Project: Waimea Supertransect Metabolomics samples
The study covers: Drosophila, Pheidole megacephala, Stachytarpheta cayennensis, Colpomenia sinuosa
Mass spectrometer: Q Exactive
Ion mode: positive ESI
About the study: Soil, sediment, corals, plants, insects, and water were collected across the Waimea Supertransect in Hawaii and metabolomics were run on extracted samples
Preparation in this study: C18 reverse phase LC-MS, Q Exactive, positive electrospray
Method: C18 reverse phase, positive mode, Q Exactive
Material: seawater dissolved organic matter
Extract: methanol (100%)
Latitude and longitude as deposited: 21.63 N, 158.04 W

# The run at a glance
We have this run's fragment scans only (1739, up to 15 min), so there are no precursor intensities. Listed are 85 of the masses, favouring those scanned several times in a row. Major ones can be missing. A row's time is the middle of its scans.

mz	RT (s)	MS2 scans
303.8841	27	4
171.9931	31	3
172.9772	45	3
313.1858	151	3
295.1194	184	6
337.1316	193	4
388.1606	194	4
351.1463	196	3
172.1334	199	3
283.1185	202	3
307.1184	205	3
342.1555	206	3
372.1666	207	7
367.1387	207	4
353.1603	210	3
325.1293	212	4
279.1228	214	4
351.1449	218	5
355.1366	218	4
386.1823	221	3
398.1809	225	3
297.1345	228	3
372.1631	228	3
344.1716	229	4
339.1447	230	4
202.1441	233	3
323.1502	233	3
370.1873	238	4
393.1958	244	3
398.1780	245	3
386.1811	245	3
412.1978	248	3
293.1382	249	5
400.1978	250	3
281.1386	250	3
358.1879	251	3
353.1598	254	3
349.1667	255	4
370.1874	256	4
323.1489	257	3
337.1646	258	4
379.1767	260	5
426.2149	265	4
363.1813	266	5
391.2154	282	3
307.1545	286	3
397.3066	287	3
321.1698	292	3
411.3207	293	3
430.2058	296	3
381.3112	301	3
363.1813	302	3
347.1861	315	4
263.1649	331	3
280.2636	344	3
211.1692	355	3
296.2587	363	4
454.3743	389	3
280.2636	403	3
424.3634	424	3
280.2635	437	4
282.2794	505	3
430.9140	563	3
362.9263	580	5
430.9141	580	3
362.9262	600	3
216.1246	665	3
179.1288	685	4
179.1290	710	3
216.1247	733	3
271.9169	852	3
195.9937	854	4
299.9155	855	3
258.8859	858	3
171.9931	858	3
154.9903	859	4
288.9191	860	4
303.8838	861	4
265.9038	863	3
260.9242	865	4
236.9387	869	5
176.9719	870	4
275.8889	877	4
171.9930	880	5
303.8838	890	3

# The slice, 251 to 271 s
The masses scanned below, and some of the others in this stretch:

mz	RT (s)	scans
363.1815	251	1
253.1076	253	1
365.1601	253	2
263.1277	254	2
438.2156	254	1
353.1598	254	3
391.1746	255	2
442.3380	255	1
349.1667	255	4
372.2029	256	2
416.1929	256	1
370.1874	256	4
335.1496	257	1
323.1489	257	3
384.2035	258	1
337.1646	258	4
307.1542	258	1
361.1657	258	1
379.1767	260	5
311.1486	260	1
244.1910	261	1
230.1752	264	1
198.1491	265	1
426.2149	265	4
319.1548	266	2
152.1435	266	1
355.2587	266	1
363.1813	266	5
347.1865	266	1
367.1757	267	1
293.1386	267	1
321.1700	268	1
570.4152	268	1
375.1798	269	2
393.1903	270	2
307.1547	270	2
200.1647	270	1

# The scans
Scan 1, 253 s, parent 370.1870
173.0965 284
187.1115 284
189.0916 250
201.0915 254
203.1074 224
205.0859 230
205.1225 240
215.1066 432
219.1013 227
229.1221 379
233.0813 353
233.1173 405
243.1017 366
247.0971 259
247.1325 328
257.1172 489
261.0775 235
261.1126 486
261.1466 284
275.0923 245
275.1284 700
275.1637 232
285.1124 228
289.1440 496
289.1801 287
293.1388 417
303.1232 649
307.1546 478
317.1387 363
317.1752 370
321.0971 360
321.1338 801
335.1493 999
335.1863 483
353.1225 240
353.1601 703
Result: Ion C18H28NO7+, likely [M+NH4]+ of C18H24O7; structure open.
Assigned peaks:
353.1601 C18H25O7+ loss of NH3
335.1493 C18H23O6+ loss of H2O + NH3
321.1338 C17H21O6+
317.1387 C18H21O5+ loss of 2 H2O + NH3
307.1546 C17H23O5+ loss of CH5NO2
303.1232 C17H19O5+
293.1388 C16H21O5+ loss of C2H7NO2
289.1440 C17H21O4+
285.1124 C17H17O4+
275.1637 C17H23O3+ loss of CH5NO4
275.1284 C16H19O4+
275.0923 C15H15O5+
261.1126 C15H17O4+
257.1172 C16H17O3+
247.1325 C15H19O3+
243.1017 C15H15O3+
233.1173 C14H17O3+
229.1221 C15H17O2+
219.1013 C13H15O3+
205.1225 C13H17O2+
205.0859 C12H13O3+
203.1074 C13H15O2+
201.0915 C13H13O2+
189.0916 C12H13O2+
187.1115 C13H15O+
173.0965 C12H13O+

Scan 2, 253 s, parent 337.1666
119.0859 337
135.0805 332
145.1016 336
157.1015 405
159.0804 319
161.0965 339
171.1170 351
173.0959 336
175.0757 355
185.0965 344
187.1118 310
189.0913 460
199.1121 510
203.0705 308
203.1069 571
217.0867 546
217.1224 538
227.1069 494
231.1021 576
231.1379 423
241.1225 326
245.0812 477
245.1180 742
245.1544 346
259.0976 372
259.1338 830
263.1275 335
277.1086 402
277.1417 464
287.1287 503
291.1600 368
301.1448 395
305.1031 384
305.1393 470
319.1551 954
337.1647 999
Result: Ion C18H25O6+, likely [M+H]+ of C18H24O6; structure open.
Assigned peaks:
337.1647 C18H25O6+ (precursor)
319.1551 C18H23O5+ loss of H2O
305.1393 C17H21O5+ loss of CH4O
301.1448 C18H21O4+ loss of 2 H2O
291.1600 C17H23O4+ loss of CH2O2
287.1287 C17H19O4+
277.1086 C15H17O5+ loss of C3H8O
263.1275 C15H19O4+ loss of C3H6O2
259.1338 C16H19O3+ loss of C2H6O3
259.0976 C15H15O4+
245.1544 C16H21O2+ loss of C2H4O4
245.1180 C15H17O3+ loss of C3H8O3
241.1225 C16H17O2+
231.1379 C15H19O2+
231.1021 C14H15O3+
227.1069 C15H15O2+
217.1224 C14H17O2+
217.0867 C13H13O3+
203.1069 C13H15O2+
203.0705 C12H11O3+
199.1121 C14H15O+
189.0913 C12H13O2+
187.1118 C13H15O+
185.0965 C13H13O+
175.0757 C11H11O2+
173.0959 C12H13O+
171.1170 C13H15+
161.0965 C11H13O+
159.0804 C11H11O+
157.1015 C12H13+
145.1016 C11H13+
135.0805 C9H11O+
119.0859 C9H11+

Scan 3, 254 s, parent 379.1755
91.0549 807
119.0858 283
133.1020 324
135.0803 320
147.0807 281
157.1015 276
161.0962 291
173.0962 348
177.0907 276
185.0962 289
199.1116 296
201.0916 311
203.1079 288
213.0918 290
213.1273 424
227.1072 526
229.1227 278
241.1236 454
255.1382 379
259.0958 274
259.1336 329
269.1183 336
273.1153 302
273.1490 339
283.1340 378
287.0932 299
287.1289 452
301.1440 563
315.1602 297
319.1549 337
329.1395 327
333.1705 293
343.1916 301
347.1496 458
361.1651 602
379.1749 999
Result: Ion C20H27O7+, likely [M+H]+ of C20H26O7; structure open.
Assigned peaks:
379.1749 C20H27O7+ (precursor)
361.1651 C20H25O6+ loss of H2O
347.1496 C19H23O6+ loss of CH4O
333.1705 C19H25O5+ loss of CH2O2
329.1395 C19H21O5+
319.1549 C18H23O5+ loss of C2H4O2
315.1602 C19H23O4+ loss of CH2O2 + H2O
301.1440 C18H21O4+ loss of C2H6O3
287.1289 C17H19O4+ loss of C3H8O3
283.1340 C18H19O3+
273.1490 C17H21O3+
269.1183 C17H17O3+
259.1336 C16H19O3+
255.1382 C17H19O2+
241.1236 C16H17O2+
229.1227 C15H17O2+
227.1072 C15H15O2+
213.1273 C15H17O+
213.0918 C14H13O2+
203.1079 C13H15O2+
201.0916 C13H13O2+
199.1116 C14H15O+
185.0962 C13H13O+
177.0907 C11H13O2+
173.0962 C12H13O+
161.0962 C11H13O+
157.1015 C12H13+
147.0807 C10H11O+
135.0803 C9H11O+
133.1020 C10H13+
119.0858 C9H11+
91.0549 C7H7+

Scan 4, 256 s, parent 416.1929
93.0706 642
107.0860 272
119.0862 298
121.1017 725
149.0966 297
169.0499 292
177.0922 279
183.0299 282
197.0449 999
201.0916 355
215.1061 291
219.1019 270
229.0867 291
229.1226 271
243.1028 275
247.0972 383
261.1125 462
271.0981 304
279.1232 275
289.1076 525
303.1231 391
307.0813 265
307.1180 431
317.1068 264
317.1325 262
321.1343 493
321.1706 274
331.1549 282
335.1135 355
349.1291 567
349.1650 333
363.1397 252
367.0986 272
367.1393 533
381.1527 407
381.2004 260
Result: Best ion formula, uncertain: C19H30NO9+.
Assigned peaks:
367.1393 C18H23O8+
349.1291 C18H21O7+
335.1135 C17H19O7+
321.1706 C18H25O5+ loss of CH5NO4
321.1343 C17H21O6+
307.1180 C16H19O6+
303.1231 C17H19O5+
289.1076 C16H17O5+
279.1232 C15H19O5+
271.0981 C16H15O4+
219.1019 C13H15O3+
201.0916 C13H13O2+
197.0449 C9H9O5+
183.0299 C8H7O5+
177.0922 C11H13O2+
169.0499 C8H9O4+
149.0966 C10H13O+
121.1017 C9H13+
119.0862 C9H11+
107.0860 C8H11+
93.0706 C7H9+

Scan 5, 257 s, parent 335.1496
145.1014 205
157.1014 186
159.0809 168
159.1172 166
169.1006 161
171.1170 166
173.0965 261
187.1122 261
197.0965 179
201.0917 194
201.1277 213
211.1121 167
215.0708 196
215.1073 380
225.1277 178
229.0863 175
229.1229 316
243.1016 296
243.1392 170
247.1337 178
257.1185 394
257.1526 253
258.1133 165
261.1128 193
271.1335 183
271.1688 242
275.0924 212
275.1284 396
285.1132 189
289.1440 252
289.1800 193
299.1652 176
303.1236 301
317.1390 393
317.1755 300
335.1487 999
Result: Elutes with scan 1, and together they fit one molecule, C18H24O7, as [M+NH4]+ there and [M+H-H2O]+ here. The ion is then C18H23O6+.
Assigned peaks:
335.1487 C18H23O6+ (precursor)
317.1390 C18H21O5+ loss of H2O
303.1236 C17H19O5+ loss of CH4O
289.1440 C17H21O4+ loss of CH2O2
285.1132 C17H17O4+
275.1284 C16H19O4+ loss of C2H4O2
275.0924 C15H15O5+ loss of C3H8O
271.1335 C17H19O3+ loss of CH2O2 + H2O
261.1128 C15H17O4+ loss of C3H6O2
257.1185 C16H17O3+ loss of C2H6O3
247.1337 C15H19O3+ loss of C3H4O3
243.1392 C16H19O2+ loss of C2H4O4
243.1016 C15H15O3+ loss of C3H8O3
229.1229 C15H17O2+
229.0863 C14H13O3+
225.1277 C16H17O+
215.1073 C14H15O2+
215.0708 C13H11O3+
211.1121 C15H15O+
201.1277 C14H17O+
201.0917 C13H13O2+
197.0965 C14H13O+
187.1122 C13H15O+
173.0965 C12H13O+
171.1170 C13H15+
159.1172 C12H15+
159.0809 C11H11O+
157.1014 C12H13+
145.1014 C11H13+

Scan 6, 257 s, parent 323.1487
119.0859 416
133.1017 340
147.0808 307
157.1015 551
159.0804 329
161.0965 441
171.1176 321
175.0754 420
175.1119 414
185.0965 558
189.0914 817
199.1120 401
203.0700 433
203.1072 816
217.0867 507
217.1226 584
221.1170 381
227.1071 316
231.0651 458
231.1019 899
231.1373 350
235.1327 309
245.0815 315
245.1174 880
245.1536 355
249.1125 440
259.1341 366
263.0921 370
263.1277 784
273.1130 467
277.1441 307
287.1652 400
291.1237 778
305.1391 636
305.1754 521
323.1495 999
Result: Ion C17H23O6+, likely [M+H]+ of C17H22O6; structure open.
Assigned peaks:
323.1495 C17H23O6+ (precursor)
305.1391 C17H21O5+ loss of H2O
291.1237 C16H19O5+ loss of CH4O
277.1441 C16H21O4+ loss of CH2O2
273.1130 C16H17O4+
263.1277 C15H19O4+ loss of C2H4O2
263.0921 C14H15O5+ loss of C3H8O
259.1341 C16H19O3+ loss of CH2O2 + H2O
249.1125 C14H17O4+ loss of C3H6O2
245.1536 C16H21O2+ loss of CH2O4
245.1174 C15H17O3+ loss of C2H6O3
245.0815 C14H13O4+
235.1327 C14H19O3+ loss of C3H4O3
231.1019 C14H15O3+ loss of C3H8O3
227.1071 C15H15O2+
221.1170 C13H17O3+
217.1226 C14H17O2+
217.0867 C13H13O3+
203.1072 C13H15O2+
203.0700 C12H11O3+
199.1120 C14H15O+
189.0914 C12H13O2+
185.0965 C13H13O+
175.1119 C12H15O+
175.0754 C11H11O2+
171.1176 C13H15+
161.0965 C11H13O+
159.0804 C11H11O+
157.1015 C12H13+
147.0808 C10H11O+
133.1017 C10H13+
119.0859 C9H11+

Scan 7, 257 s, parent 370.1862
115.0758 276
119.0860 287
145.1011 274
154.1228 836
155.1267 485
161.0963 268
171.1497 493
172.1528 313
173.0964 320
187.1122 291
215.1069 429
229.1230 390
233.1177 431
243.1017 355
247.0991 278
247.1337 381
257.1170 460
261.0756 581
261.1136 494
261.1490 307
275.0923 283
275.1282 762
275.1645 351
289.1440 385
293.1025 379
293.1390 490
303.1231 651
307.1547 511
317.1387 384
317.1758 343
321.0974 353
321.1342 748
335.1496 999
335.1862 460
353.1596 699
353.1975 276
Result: Composition C18H28NO7+; not identified further.
Assigned peaks:
353.1596 C18H25O7+ loss of NH3
335.1496 C18H23O6+ loss of H2O + NH3
321.1342 C17H21O6+
317.1387 C18H21O5+ loss of 2 H2O + NH3
307.1547 C17H23O5+ loss of CH5NO2
303.1231 C17H19O5+
293.1390 C16H21O5+ loss of C2H7NO2
293.1025 C15H17O6+
289.1440 C17H21O4+
275.1645 C17H23O3+ loss of CH5NO4
275.1282 C16H19O4+
275.0923 C15H15O5+
261.1490 C16H21O3+
261.1136 C15H17O4+
257.1170 C16H17O3+
247.1337 C15H19O3+
243.1017 C15H15O3+
233.1177 C14H17O3+
229.1230 C15H17O2+
187.1122 C13H15O+
173.0964 C12H13O+
161.0963 C11H13O+
154.1228 C9H16NO+
145.1011 C11H13+
119.0860 C9H11+
115.0758 C6H11O2+

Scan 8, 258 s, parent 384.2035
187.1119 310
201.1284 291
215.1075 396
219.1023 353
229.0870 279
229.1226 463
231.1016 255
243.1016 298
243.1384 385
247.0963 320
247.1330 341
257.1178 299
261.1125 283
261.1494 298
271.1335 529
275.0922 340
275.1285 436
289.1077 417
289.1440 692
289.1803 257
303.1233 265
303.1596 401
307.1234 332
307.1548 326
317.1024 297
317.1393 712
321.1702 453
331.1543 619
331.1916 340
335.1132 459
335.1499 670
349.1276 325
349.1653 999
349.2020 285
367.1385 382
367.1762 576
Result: Ion C19H30NO7+, likely [M+NH4]+ of C19H26O7; structure open.
Assigned peaks:
367.1762 C19H27O7+ loss of NH3
349.1653 C19H25O6+ loss of H2O + NH3
335.1499 C18H23O6+
331.1543 C19H23O5+ loss of 2 H2O + NH3
321.1702 C18H25O5+ loss of CH5NO2
317.1393 C18H21O5+
307.1548 C17H23O5+ loss of C2H7NO2
303.1596 C18H23O4+
303.1233 C17H19O5+
289.1803 C18H25O3+ loss of CH5NO4
289.1440 C17H21O4+
289.1077 C16H17O5+
275.1285 C16H19O4+
271.1335 C17H19O3+
261.1494 C16H21O3+
257.1178 C16H17O3+
247.1330 C15H19O3+
243.1384 C16H19O2+
219.1023 C13H15O3+
201.1284 C14H17O+
187.1119 C13H15O+

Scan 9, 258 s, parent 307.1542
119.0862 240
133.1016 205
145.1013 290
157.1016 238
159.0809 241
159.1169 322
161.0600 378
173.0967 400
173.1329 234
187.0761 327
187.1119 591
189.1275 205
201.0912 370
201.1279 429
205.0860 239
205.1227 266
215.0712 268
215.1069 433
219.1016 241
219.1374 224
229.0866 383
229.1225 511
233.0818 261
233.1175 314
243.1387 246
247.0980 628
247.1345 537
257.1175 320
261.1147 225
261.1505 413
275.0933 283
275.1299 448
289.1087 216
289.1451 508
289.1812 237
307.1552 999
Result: Composition C17H23O5+; not identified further.
Assigned peaks:
307.1552 C17H23O5+ (precursor)
289.1451 C17H21O4+ loss of H2O
275.1299 C16H19O4+ loss of CH4O
261.1505 C16H21O3+ loss of CH2O2
261.1147 C15H17O4+ loss of C2H6O
257.1175 C16H17O3+
247.1345 C15H19O3+ loss of C2H4O2
247.0980 C14H15O4+ loss of C3H8O
243.1387 C16H19O2+ loss of CH2O2 + H2O
233.1175 C14H17O3+ loss of C3H6O2
233.0818 C13H13O4+ loss of C4H10O
229.1225 C15H17O2+ loss of C2H6O3
229.0866 C14H13O3+
219.1016 C13H15O3+ loss of C4H8O2
215.1069 C14H15O2+ loss of C3H8O3
205.1227 C13H17O2+
205.0860 C12H13O3+
201.1279 C14H17O+
201.0912 C13H13O2+
189.1275 C13H17O+
187.1119 C13H15O+
187.0761 C12H11O2+
173.1329 C13H17+
173.0967 C12H13O+
161.0600 C10H9O2+
159.1169 C12H15+
159.0809 C11H11O+
157.1016 C12H13+
145.1013 C11H13+
133.1016 C10H13+
119.0862 C9H11+

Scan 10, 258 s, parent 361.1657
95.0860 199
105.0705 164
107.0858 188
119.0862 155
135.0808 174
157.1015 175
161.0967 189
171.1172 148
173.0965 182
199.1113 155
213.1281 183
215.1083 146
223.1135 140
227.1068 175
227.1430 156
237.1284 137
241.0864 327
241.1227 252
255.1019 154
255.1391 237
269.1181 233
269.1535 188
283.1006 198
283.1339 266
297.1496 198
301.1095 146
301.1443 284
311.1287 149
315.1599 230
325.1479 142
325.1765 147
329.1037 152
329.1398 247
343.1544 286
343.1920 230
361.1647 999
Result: Appears at about the same time as scan 3, and together they fit one molecule, C20H26O7, as [M+H]+ there and [M+H-H2O]+ here. So this ion is probably C20H25O6+.
Assigned peaks:
361.1647 C20H25O6+ (precursor)
343.1544 C20H23O5+ loss of H2O
329.1398 C19H21O5+ loss of CH4O
315.1599 C19H23O4+ loss of CH2O2
311.1287 C19H19O4+
301.1443 C18H21O4+ loss of C2H4O2
301.1095 C17H17O5+ loss of C3H8O
297.1496 C19H21O3+ loss of CH2O2 + H2O
283.1339 C18H19O3+ loss of C2H6O3
269.1535 C18H21O2+ loss of C2H4O4
269.1181 C17H17O3+ loss of C3H8O3
255.1391 C17H19O2+
255.1019 C16H15O3+
241.1227 C16H17O2+
241.0864 C15H13O3+
237.1284 C17H17O+
227.1430 C16H19O+
227.1068 C15H15O2+
223.1135 C16H15O+
215.1083 C14H15O2+
213.1281 C15H17O+
199.1113 C14H15O+
173.0965 C12H13O+
171.1172 C13H15+
161.0967 C11H13O+
157.1015 C12H13+
135.0808 C9H11O+
119.0862 C9H11+
107.0858 C8H11+
105.0705 C8H9+
95.0860 C7H11+

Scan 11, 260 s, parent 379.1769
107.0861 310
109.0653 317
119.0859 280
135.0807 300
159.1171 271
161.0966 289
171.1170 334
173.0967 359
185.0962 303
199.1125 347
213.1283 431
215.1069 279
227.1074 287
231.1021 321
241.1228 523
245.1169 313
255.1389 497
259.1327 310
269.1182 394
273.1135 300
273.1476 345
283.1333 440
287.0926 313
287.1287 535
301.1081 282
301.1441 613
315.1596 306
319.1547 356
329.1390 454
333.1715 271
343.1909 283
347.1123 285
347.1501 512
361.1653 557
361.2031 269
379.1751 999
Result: Ion C20H27O7+, likely [M+H]+ of C20H26O7; structure open.
Assigned peaks:
379.1751 C20H27O7+ (precursor)
361.1653 C20H25O6+ loss of H2O
347.1501 C19H23O6+ loss of CH4O
333.1715 C19H25O5+ loss of CH2O2
329.1390 C19H21O5+
319.1547 C18H23O5+ loss of C2H4O2
315.1596 C19H23O4+ loss of CH2O2 + H2O
301.1441 C18H21O4+ loss of C2H6O3
301.1081 C17H17O5+
287.1287 C17H19O4+ loss of C3H8O3
283.1333 C18H19O3+
273.1135 C16H17O4+
269.1182 C17H17O3+
259.1327 C16H19O3+
255.1389 C17H19O2+
245.1169 C15H17O3+
241.1228 C16H17O2+
231.1021 C14H15O3+
227.1074 C15H15O2+
215.1069 C14H15O2+
213.1283 C15H17O+
199.1125 C14H15O+
185.0962 C13H13O+
173.0967 C12H13O+
171.1170 C13H15+
161.0966 C11H13O+
159.1171 C12H15+
135.0807 C9H11O+
119.0859 C9H11+
109.0653 C7H9O+
107.0861 C8H11+

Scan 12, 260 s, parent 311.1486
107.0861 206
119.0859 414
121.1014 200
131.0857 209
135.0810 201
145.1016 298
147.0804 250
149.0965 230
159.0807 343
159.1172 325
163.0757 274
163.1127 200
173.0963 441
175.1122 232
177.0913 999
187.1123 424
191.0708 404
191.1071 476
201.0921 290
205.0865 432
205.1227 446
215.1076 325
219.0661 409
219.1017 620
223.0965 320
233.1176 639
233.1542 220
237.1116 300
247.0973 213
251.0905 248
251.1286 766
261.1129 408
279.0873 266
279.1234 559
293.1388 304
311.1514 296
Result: Ion C16H23O6+, likely [M+H]+ of C16H22O6; structure open.
Assigned peaks:
311.1514 C16H23O6+ (precursor)
293.1388 C16H21O5+ loss of H2O
279.1234 C15H19O5+ loss of CH4O
261.1129 C15H17O4+
251.1286 C14H19O4+ loss of C2H4O2
247.0973 C14H15O4+
233.1542 C15H21O2+ loss of CH2O4
233.1176 C14H17O3+ loss of C2H6O3
223.0965 C12H15O4+ loss of C4H8O2
219.1017 C13H15O3+ loss of C3H8O3
215.1076 C14H15O2+
205.1227 C13H17O2+
205.0865 C12H13O3+
201.0921 C13H13O2+
191.1071 C12H15O2+
191.0708 C11H11O3+
187.1123 C13H15O+
177.0913 C11H13O2+
175.1122 C12H15O+
173.0963 C12H13O+
163.1127 C11H15O+
163.0757 C10H11O2+
159.1172 C12H15+
159.0807 C11H11O+
149.0965 C10H13O+
147.0804 C10H11O+
145.1016 C11H13+
135.0810 C9H11O+
131.0857 C10H11+
121.1014 C9H13+
119.0859 C9H11+
107.0861 C8H11+

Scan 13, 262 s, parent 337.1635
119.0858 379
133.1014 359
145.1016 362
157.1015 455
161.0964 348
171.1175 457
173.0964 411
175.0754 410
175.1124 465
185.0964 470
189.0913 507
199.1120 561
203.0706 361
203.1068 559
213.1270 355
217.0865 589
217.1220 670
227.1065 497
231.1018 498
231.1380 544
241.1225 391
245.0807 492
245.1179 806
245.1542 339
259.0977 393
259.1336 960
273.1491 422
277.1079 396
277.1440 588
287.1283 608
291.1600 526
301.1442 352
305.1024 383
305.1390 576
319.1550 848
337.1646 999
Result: Ion C18H25O6+, likely [M+H]+ of C18H24O6; structure open.
Assigned peaks:
337.1646 C18H25O6+ (precursor)
319.1550 C18H23O5+ loss of H2O
305.1390 C17H21O5+ loss of CH4O
301.1442 C18H21O4+ loss of 2 H2O
291.1600 C17H23O4+ loss of CH2O2
287.1283 C17H19O4+
277.1440 C16H21O4+ loss of C2H4O2
277.1079 C15H17O5+ loss of C3H8O
273.1491 C17H21O3+ loss of CH2O2 + H2O
259.1336 C16H19O3+ loss of C2H6O3
259.0977 C15H15O4+
245.1542 C16H21O2+ loss of C2H4O4
245.1179 C15H17O3+ loss of C3H8O3
241.1225 C16H17O2+
231.1380 C15H19O2+
231.1018 C14H15O3+
227.1065 C15H15O2+
217.1220 C14H17O2+
217.0865 C13H13O3+
213.1270 C15H17O+
203.1068 C13H15O2+
203.0706 C12H11O3+
199.1120 C14H15O+
189.0913 C12H13O2+
185.0964 C13H13O+
175.1124 C12H15O+
175.0754 C11H11O2+
173.0964 C12H13O+
171.1175 C13H15+
161.0964 C11H13O+
157.1015 C12H13+
145.1016 C11H13+
133.1014 C10H13+
119.0858 C9H11+

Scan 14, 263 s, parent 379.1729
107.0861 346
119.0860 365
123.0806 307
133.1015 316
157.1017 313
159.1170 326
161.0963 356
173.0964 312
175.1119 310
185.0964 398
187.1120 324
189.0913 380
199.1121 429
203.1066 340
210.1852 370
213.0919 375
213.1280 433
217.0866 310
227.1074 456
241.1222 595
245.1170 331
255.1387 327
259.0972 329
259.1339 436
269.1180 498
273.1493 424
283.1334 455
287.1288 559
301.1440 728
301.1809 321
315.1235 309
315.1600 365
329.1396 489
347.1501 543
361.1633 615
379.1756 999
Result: Ion C20H27O7+, likely [M+H]+ of C20H26O7; structure open.
Assigned peaks:
379.1756 C20H27O7+ (precursor)
347.1501 C19H23O6+ loss of CH4O
329.1396 C19H21O5+
315.1600 C19H23O4+ loss of CH2O2 + H2O
315.1235 C18H19O5+
301.1809 C19H25O3+ loss of CH2O4
301.1440 C18H21O4+ loss of C2H6O3
287.1288 C17H19O4+ loss of C3H8O3
283.1334 C18H19O3+
273.1493 C17H21O3+
269.1180 C17H17O3+
259.1339 C16H19O3+
259.0972 C15H15O4+
255.1387 C17H19O2+
245.1170 C15H17O3+
241.1222 C16H17O2+
227.1074 C15H15O2+
217.0866 C13H13O3+
213.1280 C15H17O+
213.0919 C14H13O2+
203.1066 C13H15O2+
199.1121 C14H15O+
189.0913 C12H13O2+
187.1120 C13H15O+
185.0964 C13H13O+
175.1119 C12H15O+
173.0964 C12H13O+
161.0963 C11H13O+
159.1170 C12H15+
157.1017 C12H13+
133.1015 C10H13+
123.0806 C8H11O+
119.0860 C9H11+
107.0861 C8H11+

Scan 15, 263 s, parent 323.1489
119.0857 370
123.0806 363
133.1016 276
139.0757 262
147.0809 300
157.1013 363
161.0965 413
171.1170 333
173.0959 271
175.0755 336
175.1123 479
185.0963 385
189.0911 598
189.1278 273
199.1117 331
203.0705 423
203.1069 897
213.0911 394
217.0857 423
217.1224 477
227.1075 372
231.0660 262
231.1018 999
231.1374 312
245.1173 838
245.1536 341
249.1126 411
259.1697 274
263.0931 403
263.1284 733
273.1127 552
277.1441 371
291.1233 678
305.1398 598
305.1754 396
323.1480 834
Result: Composition C17H23O6+; not identified further.
Assigned peaks:
323.1480 C17H23O6+ (precursor)
305.1398 C17H21O5+ loss of H2O
291.1233 C16H19O5+ loss of CH4O
277.1441 C16H21O4+ loss of CH2O2
273.1127 C16H17O4+
263.1284 C15H19O4+ loss of C2H4O2
263.0931 C14H15O5+ loss of C3H8O
249.1126 C14H17O4+ loss of C3H6O2
245.1536 C16H21O2+ loss of CH2O4
245.1173 C15H17O3+ loss of C2H6O3
231.1018 C14H15O3+ loss of C3H8O3
227.1075 C15H15O2+
217.1224 C14H17O2+
217.0857 C13H13O3+
213.0911 C14H13O2+
203.1069 C13H15O2+
203.0705 C12H11O3+
199.1117 C14H15O+
189.1278 C13H17O+
189.0911 C12H13O2+
185.0963 C13H13O+
175.1123 C12H15O+
175.0755 C11H11O2+
173.0959 C12H13O+
171.1170 C13H15+
161.0965 C11H13O+
157.1013 C12H13+
147.0809 C10H11O+
139.0757 C8H11O2+
133.1016 C10H13+
123.0806 C8H11O+
119.0857 C9H11+

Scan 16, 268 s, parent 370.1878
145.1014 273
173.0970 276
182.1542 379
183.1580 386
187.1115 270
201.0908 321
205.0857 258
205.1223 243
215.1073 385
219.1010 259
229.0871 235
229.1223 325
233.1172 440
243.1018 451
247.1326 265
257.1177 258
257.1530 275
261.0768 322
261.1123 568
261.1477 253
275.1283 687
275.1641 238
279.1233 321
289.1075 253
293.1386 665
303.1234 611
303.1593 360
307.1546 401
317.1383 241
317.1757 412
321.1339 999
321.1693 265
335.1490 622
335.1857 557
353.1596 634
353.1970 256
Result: Composition C18H28NO7+; not identified further.
Assigned peaks:
353.1596 C18H25O7+ loss of NH3
335.1490 C18H23O6+ loss of H2O + NH3
321.1339 C17H21O6+
317.1383 C18H21O5+ loss of 2 H2O + NH3
307.1546 C17H23O5+ loss of CH5NO2
303.1234 C17H19O5+
293.1386 C16H21O5+ loss of C2H7NO2
289.1075 C16H17O5+
279.1233 C15H19O5+ loss of C3H9NO2
275.1641 C17H23O3+ loss of CH5NO4
275.1283 C16H19O4+
261.1123 C15H17O4+
257.1177 C16H17O3+
247.1326 C15H19O3+
243.1018 C15H15O3+
233.1172 C14H17O3+
229.1223 C15H17O2+
205.1223 C13H17O2+
205.0857 C12H13O3+
201.0908 C13H13O2+
187.1115 C13H15O+
182.1542 C11H20NO+
173.0970 C12H13O+
145.1014 C11H13+

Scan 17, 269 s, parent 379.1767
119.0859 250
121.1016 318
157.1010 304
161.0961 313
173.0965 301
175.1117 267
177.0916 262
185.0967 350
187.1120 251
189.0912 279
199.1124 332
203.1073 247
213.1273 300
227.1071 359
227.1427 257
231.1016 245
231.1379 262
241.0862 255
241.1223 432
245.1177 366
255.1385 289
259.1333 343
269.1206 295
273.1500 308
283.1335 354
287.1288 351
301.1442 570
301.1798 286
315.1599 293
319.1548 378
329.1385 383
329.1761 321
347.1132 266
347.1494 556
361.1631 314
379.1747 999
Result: Ion C20H27O7+, likely [M+H]+ of C20H26O7; structure open.
Assigned peaks:
379.1747 C20H27O7+ (precursor)
347.1494 C19H23O6+ loss of CH4O
329.1385 C19H21O5+
319.1548 C18H23O5+ loss of C2H4O2
315.1599 C19H23O4+ loss of CH2O2 + H2O
301.1798 C19H25O3+ loss of CH2O4
301.1442 C18H21O4+ loss of C2H6O3
287.1288 C17H19O4+ loss of C3H8O3
283.1335 C18H19O3+
273.1500 C17H21O3+
259.1333 C16H19O3+
255.1385 C17H19O2+
245.1177 C15H17O3+
241.1223 C16H17O2+
231.1379 C15H19O2+
231.1016 C14H15O3+
227.1427 C16H19O+
227.1071 C15H15O2+
213.1273 C15H17O+
203.1073 C13H15O2+
199.1124 C14H15O+
189.0912 C12H13O2+
187.1120 C13H15O+
185.0967 C13H13O+
177.0916 C11H13O2+
175.1117 C12H15O+
173.0965 C12H13O+
161.0961 C11H13O+
157.1010 C12H13+
121.1016 C9H13+
119.0859 C9H11+

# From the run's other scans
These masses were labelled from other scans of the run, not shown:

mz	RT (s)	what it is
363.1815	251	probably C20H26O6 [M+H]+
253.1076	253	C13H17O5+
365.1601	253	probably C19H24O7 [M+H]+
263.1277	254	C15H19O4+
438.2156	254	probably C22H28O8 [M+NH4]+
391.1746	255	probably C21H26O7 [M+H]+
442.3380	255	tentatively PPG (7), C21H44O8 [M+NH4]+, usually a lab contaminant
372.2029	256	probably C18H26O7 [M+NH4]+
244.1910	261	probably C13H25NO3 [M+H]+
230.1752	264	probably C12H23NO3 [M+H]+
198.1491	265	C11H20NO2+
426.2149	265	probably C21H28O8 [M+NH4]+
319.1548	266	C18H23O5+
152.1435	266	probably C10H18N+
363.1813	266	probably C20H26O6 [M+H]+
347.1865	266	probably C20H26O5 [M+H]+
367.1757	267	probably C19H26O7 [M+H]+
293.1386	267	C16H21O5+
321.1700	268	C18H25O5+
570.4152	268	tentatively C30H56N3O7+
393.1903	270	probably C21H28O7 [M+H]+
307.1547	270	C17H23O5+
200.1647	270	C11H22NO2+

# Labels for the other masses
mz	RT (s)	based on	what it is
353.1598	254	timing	probably [M+H]+ of the molecule that gives 370.1874 (C18H24O7)
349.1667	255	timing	probably [M+H-H2O]+ of the molecule that gives 384.2035 (C19H26O7)
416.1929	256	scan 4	tentatively C19H30NO9+
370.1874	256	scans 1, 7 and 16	probably C18H24O7 [M+NH4]+
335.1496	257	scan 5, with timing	probably [M+H-H2O]+ of the molecule that gives 370.1874 (C18H24O7)
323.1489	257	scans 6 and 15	probably C17H22O6 [M+H]+
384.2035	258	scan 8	probably C19H26O7 [M+NH4]+
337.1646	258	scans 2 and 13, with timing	probably [M+H-H2O]+ of the molecule that gives 372.2029 (C18H26O7)
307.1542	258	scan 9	C17H23O5+
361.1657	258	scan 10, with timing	probably [M+H-H2O]+ of the molecule that gives 379.1767 (C20H26O7)
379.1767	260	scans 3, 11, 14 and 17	probably C20H26O7 [M+H]+
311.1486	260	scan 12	probably C16H22O6 [M+H]+
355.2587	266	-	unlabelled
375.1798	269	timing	probably [M+H-H2O]+ of the molecule that gives 393.1903 (C21H28O7)

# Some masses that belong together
- At 256 s, 2 masses probably come from one molecule, C18H26O7: 372.2029 [M+NH4]+ and 337.1646 [M+H-H2O]+.
- At 256 s, 3 masses probably come from one molecule, C18H24O7: 370.1874 [M+NH4]+, 353.1598 [M+H]+ and 335.1496 [M+H-H2O]+.
- At 258 s, 2 masses probably come from one molecule, C19H26O7: 384.2035 [M+NH4]+ and 349.1667 [M+H-H2O]+.
- At 260 s, 2 masses probably come from one molecule, C20H26O7: 379.1767 [M+H]+ and 361.1657 [M+H-H2O]+.
- At 270 s, 2 masses probably come from one molecule, C21H28O7: 393.1903 [M+H]+ and 375.1798 [M+H-H2O]+.